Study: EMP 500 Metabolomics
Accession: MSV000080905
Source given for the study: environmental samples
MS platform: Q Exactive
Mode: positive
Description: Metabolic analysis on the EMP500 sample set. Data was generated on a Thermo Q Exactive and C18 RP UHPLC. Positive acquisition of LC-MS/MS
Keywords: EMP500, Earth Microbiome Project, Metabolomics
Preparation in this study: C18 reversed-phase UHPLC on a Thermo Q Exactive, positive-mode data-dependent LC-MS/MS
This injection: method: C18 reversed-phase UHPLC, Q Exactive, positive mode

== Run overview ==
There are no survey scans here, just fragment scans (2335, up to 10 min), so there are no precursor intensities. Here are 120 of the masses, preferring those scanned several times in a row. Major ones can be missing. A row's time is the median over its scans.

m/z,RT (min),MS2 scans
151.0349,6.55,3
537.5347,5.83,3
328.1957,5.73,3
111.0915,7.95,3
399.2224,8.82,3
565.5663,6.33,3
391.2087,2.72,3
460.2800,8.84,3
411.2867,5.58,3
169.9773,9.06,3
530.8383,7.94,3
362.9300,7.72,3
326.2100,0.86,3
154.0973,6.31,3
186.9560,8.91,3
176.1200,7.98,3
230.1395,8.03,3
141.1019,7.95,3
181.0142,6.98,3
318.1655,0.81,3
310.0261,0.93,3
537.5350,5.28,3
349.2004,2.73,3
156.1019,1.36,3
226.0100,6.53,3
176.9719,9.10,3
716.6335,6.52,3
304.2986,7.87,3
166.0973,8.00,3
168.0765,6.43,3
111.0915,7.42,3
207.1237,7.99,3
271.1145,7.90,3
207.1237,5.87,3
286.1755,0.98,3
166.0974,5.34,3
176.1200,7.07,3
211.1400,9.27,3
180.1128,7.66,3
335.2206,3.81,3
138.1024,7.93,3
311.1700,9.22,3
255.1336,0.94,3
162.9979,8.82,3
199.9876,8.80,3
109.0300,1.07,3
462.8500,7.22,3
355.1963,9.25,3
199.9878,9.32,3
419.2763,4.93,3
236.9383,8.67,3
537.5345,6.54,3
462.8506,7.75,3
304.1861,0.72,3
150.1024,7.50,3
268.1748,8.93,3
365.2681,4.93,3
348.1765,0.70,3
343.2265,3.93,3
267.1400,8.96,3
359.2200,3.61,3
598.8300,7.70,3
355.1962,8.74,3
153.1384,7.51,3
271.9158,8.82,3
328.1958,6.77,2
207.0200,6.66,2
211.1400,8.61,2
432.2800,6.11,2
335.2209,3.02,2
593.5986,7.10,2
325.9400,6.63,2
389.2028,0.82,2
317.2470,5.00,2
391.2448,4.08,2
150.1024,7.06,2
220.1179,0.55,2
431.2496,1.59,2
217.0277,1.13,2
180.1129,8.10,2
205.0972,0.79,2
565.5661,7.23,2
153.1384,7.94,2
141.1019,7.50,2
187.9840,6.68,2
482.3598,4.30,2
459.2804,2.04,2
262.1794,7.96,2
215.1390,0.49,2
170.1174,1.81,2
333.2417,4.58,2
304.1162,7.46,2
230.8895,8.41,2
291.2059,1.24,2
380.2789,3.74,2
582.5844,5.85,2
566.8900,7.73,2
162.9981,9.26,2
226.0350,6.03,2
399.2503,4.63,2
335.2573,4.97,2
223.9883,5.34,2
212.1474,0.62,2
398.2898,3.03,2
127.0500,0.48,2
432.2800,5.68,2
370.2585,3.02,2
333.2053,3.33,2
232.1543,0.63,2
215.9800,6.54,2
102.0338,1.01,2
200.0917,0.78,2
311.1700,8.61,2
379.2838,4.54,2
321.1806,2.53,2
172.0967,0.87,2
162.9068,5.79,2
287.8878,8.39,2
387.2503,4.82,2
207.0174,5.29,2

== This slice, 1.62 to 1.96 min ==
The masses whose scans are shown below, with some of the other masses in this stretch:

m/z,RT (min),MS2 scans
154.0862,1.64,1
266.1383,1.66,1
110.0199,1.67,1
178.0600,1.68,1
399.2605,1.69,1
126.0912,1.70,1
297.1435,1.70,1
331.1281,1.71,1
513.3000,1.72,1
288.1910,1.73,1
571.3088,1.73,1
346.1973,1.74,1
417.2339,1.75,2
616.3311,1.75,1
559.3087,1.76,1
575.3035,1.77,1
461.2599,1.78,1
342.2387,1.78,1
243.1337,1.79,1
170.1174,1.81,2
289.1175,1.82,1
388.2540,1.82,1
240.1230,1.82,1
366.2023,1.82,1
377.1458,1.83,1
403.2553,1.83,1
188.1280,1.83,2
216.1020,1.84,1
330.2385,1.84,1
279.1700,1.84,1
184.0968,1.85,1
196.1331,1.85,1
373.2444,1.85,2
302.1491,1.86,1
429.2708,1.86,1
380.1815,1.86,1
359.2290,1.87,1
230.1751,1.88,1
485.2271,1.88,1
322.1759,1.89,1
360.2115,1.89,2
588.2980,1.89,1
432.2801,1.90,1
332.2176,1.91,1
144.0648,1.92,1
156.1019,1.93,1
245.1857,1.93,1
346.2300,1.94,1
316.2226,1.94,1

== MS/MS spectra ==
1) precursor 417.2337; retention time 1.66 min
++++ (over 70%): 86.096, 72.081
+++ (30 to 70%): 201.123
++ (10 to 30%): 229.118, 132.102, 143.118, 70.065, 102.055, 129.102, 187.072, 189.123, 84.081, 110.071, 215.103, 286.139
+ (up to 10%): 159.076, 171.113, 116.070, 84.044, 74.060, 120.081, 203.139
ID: Likely formula C18H32N4O7 ([M+H]+, ion C18H33N4O7+).

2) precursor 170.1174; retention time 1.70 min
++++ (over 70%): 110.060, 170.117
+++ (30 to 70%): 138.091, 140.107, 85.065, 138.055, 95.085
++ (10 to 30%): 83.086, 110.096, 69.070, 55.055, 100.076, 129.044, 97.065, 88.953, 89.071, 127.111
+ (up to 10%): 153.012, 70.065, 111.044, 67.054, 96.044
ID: Precursor loses CH2O to 140.107, CH4O to 138.091, C2H4O2 to 110.096, C2H5NO2 to 95.085. Likely formula C9H15NO2 ([M+H]+, ion C9H16NO2+).

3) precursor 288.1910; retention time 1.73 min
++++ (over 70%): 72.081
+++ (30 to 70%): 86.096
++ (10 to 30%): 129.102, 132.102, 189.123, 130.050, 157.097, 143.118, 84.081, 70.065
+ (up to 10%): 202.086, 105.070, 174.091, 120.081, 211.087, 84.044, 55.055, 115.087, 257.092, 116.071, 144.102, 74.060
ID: Likely formula C13H25N3O4 ([M+H]+, ion C13H26N3O4+).
Possible structures for C13H25N3O4 [M+H]+ (probability):
Val-Gly-Ile, CCC(C)C(NC(=O)CNC(=O)C(N)C(C)C)C(=O)O: 0.36
Val-Gly-Leu, CC(C)CC(NC(=O)CNC(=O)C(N)C(C)C)C(=O)O: 0.09
none of these: 0.55

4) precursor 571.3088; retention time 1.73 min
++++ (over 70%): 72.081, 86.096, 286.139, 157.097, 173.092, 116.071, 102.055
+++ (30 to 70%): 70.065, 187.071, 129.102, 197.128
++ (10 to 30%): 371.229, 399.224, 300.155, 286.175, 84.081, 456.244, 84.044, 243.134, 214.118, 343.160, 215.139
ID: Small ions: 173.092 C7H13N2O3+, 157.097 C7H13N2O2+, 116.071 C5H10NO2+, 86.096 C5H12N+, 72.081 C4H10N+. Commonly read as 86.096 (leucine or isoleucine immonium), though other structures fit.

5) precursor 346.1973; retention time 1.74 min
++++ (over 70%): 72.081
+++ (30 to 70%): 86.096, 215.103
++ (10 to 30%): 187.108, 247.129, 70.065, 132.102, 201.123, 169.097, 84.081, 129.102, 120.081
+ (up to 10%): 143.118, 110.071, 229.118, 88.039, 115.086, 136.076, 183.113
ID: Likely formula C15H27N3O6 ([M+H]+, ion C15H28N3O6+). Likely class: Polypeptides.
Possible structures for C15H27N3O6 [M+H]+ (probability):
Val-Asp-Ile, CCC(C)C(NC(=O)C(CC(=O)O)NC(=O)C(N)C(C)C)C(=O)O: 0.09
Val-Asp-Leu, CC(C)CC(NC(=O)C(CC(=O)O)NC(=O)C(N)C(C)C)C(=O)O: 0.07
none of these: 0.84

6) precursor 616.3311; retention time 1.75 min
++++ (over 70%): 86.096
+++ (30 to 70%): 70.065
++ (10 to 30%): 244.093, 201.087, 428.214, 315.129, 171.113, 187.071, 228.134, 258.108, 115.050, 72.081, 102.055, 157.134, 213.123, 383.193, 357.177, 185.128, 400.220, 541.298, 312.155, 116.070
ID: Precursor loses C2H5NO2 to 541.298. Small ions: 115.050 C4H7N2O2+, 102.055 C4H8NO2+, 86.096 C5H12N+, 72.081 C4H10N+, 70.065 C4H8N+. Commonly read as 86.096 (leucine or isoleucine immonium), 70.065 (proline immonium), though other structures fit.

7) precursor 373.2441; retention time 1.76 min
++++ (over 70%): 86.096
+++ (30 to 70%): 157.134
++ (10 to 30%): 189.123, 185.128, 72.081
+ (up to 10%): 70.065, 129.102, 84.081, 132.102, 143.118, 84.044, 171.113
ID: Likely formula C17H32N4O5 ([M+H]+, ion C17H33N4O5+).

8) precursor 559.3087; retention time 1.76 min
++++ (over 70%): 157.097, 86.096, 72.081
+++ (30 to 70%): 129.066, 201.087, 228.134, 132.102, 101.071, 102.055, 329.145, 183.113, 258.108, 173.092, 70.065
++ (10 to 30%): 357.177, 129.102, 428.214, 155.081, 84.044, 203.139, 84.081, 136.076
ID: Likely formula C24H42N6O9 ([M+H]+, ion C24H43N6O9+).

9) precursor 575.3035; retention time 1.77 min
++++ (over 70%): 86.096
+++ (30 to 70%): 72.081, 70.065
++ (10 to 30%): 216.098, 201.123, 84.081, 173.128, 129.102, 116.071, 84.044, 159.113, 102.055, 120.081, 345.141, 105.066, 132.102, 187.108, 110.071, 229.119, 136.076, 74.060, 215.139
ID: Small ions: 173.128 C8H17N2O2+, 86.096 C5H12N+, 84.081 C5H10N+, 72.081 C4H10N+, 70.065 C4H8N+. Commonly read as 86.096 (leucine or isoleucine immonium), 84.081 (lysine or pipecolate immonium), 70.065 (proline immonium), though other structures fit.

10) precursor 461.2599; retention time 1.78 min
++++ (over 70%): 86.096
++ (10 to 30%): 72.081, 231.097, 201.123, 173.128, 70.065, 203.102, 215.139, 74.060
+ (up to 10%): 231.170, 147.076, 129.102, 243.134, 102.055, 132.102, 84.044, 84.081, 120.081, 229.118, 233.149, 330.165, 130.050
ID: Likely formula C20H36N4O8 ([M+H]+, ion C20H37N4O8+).

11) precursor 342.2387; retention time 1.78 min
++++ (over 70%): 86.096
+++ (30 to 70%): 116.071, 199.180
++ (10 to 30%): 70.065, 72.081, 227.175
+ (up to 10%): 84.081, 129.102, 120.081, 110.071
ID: [M+H]+ of C17H31N3O4; a weak lead is Ile-Ile-Pro, CCC(C)C(N)C(=O)NC(C(=O)N1CCCC1C(=O)O)C(C)CC or something close to it.
Possible structures for C17H31N3O4 [M+H]+ (probability):
Ile-Ile-Pro, CCC(C)C(N)C(=O)NC(C(=O)N1CCCC1C(=O)O)C(C)CC: 0.25
Ile-Leu-Pro, CCC(C)C(N)C(=O)NC(CC(C)C)C(=O)N1CCCC1C(=O)O: 0.08
Leu-Ile-Pro, CCC(C)C(NC(=O)C(N)CC(C)C)C(=O)N1CCCC1C(=O)O: 0.05
Leu-Leu-Pro, CC(C)CC(N)C(=O)NC(CC(C)C)C(=O)N1CCCC1C(=O)O: 0.05
none of these: 0.57

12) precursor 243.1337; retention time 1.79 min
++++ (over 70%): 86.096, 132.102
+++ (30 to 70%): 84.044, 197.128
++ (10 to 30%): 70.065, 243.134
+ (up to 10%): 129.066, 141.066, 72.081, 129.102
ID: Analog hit: Pyroglutamylvaline | CC(C)C(NC(=O)C1CCC(=O)N1)C(=O)O | [M+H]+ | delta +14.0157 | +CH2. Ion C11H19N2O4+, neutral C11H18N2O4. Likely change: one more CH2 (methylated form or homolog). Treat the relationship as a lead only.

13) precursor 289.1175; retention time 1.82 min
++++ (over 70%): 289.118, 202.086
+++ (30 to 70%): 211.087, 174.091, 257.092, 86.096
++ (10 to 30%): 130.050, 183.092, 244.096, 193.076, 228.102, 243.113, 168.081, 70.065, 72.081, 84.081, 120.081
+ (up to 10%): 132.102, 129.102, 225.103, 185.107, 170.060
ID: Likely formula C15H16N2O4 ([M+H]+, ion C15H17N2O4+).

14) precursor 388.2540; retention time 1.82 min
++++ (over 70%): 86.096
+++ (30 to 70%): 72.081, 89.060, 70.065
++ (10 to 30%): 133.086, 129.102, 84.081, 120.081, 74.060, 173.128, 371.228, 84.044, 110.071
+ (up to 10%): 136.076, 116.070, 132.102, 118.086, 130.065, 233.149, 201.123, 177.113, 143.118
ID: Precursor loses NH3 to 371.228. Ion formula probably C16H38NO9+. A better scan would help confirm this.

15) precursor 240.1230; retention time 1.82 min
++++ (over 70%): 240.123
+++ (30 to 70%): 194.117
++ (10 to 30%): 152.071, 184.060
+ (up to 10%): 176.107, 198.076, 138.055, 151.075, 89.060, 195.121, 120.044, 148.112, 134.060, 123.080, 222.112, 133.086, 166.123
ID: Likely formula C12H17NO4 ([M+H]+, ion C12H18NO4+).
Possible structures for C12H17NO4 [M+H]+ (probability):
CC1=C(C(=O)O)C(C(C)C)C(C(=O)O)=C(C)N1: 0.14
CCCC1C(C(=O)O)=C(C)NC(C)=C1C(=O)O: 0.10
none of these: 0.76

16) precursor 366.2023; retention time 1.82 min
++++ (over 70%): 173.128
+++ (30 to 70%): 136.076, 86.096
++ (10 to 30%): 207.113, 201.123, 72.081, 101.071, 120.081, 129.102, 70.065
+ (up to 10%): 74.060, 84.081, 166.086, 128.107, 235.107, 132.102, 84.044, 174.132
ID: [M+H]+ of C18H27N3O5; a weak lead is Thr-Val-Phe, CC(C)C(NC(=O)C(N)C(C)O)C(=O)NC(Cc1ccccc1)C(=O)O or something close to it.

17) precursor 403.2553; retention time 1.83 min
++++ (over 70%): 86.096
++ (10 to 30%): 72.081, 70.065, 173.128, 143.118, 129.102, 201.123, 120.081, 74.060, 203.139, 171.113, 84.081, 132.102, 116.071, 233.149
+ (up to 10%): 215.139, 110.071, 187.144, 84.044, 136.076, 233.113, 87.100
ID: Likely formula C18H34N4O6 ([M+H]+, ion C18H35N4O6+).

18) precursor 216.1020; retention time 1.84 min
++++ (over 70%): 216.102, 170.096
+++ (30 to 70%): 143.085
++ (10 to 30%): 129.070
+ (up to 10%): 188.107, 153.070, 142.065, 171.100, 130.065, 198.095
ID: The ion is C13H14NO2+.

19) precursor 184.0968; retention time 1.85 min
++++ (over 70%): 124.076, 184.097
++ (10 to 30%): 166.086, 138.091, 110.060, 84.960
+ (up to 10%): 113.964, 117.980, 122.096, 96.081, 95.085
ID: Likely formula C9H13NO3 ([M+H]+, ion C9H14NO3+).
Possible structures for C9H13NO3 [M+H]+ (probability):
CC1(C)OC(=O)C2C(=O)NCCC21: 0.07
O=C(O)CC12CCCN1C(=O)CC2 (in silico): 0.04
none of these: 0.89

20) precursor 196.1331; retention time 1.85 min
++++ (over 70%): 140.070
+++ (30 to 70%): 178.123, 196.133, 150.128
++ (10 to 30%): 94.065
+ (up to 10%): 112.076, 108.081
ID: The ion is C11H18NO2+.

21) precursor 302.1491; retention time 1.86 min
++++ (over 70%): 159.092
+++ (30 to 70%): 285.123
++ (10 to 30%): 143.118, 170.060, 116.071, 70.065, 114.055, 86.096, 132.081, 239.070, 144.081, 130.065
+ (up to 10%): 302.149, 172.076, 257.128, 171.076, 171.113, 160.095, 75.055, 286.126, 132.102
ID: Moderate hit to trp-pro, NC(Cc1c[nH]c2ccccc12)C(=O)N1CCCC1C(=O)O; C16H19N3O3 as [M+H]+. The formula is firmer than the structure.

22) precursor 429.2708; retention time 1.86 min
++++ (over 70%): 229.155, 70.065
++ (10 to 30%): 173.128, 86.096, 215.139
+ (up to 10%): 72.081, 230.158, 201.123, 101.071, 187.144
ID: Likely formula C20H36N4O6 ([M+H]+, ion C20H37N4O6+).
Possible structures for C20H36N4O6 [M+H]+ (probability):
CCC(C)C(NC(=O)C1CCCN1C(=O)C(NC(=O)C(N)C(C)O)C(C)C)C(=O)O (in silico): 0.09
CC(C)CC(NC(=O)C1CCCN1C(=O)C(NC(=O)C(N)C(C)O)C(C)C)C(=O)O (in silico): 0.03
none of these: 0.88

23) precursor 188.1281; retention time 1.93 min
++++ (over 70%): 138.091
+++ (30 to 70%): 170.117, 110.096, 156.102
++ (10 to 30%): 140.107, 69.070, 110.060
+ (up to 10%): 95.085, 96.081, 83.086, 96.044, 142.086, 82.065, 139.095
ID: Likely formula C9H17NO3 ([M+H]+, ion C9H18NO3+).

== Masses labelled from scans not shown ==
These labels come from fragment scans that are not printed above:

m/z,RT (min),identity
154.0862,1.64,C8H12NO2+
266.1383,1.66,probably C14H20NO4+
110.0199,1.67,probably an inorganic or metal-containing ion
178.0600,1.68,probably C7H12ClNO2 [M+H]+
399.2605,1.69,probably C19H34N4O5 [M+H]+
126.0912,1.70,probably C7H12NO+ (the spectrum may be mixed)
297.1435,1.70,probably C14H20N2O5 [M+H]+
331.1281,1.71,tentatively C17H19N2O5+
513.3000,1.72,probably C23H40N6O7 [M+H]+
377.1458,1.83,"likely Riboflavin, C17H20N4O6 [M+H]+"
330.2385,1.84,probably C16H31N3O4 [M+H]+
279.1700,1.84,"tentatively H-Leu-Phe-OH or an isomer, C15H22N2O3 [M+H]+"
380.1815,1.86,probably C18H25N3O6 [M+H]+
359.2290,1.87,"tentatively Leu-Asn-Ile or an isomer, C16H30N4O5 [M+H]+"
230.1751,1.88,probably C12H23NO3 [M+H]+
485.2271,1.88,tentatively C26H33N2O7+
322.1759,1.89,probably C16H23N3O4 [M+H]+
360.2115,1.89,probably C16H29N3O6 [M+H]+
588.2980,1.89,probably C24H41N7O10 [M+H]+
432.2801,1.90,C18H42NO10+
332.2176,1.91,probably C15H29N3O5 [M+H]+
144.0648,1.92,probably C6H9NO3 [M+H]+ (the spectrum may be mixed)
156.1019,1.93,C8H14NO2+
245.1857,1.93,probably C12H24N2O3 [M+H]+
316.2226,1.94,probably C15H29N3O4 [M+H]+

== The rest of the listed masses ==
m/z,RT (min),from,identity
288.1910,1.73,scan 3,probably C13H25N3O4 [M+H]+
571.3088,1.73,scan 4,unknown
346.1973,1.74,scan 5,probably C15H27N3O6 [M+H]+
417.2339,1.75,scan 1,probably C18H32N4O7 [M+H]+
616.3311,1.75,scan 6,unknown
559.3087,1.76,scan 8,probably C24H42N6O9 [M+H]+
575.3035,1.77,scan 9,unknown
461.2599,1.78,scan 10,probably C20H36N4O8 [M+H]+
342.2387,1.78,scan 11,"tentatively Ile-Ile-Pro or an isomer, C17H31N3O4 [M+H]+"
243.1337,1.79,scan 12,probably C11H18N2O4 [M+H]+
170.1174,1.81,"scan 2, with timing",probably [M+H-H2O]+ of the molecule that gives 188.1280 (C9H17NO3)
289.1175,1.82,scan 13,probably C15H16N2O4 [M+H]+
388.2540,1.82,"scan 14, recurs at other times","tentatively C16H38NO9+ (perhaps background, or a peak's tail)"
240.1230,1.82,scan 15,probably C12H17NO4 [M+H]+
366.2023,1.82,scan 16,"tentatively Thr-Val-Phe or an isomer, C18H27N3O5 [M+H]+"
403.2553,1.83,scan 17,probably C18H34N4O6 [M+H]+
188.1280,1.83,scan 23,probably C9H17NO3 [M+H]+
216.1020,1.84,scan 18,C13H14NO2+
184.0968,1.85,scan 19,probably C9H13NO3 [M+H]+
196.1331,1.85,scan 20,C11H18NO2+
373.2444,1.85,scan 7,probably C17H32N4O5 [M+H]+
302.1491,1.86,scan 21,"tentatively trp-pro or an isomer, C16H19N3O3 [M+H]+"
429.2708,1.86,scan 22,probably C20H36N4O6 [M+H]+
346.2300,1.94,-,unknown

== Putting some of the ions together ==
- At 1.83 min, 2 masses probably come from one molecule, C9H17NO3: 188.1280 [M+H]+ and 170.1174 [M+H-H2O]+.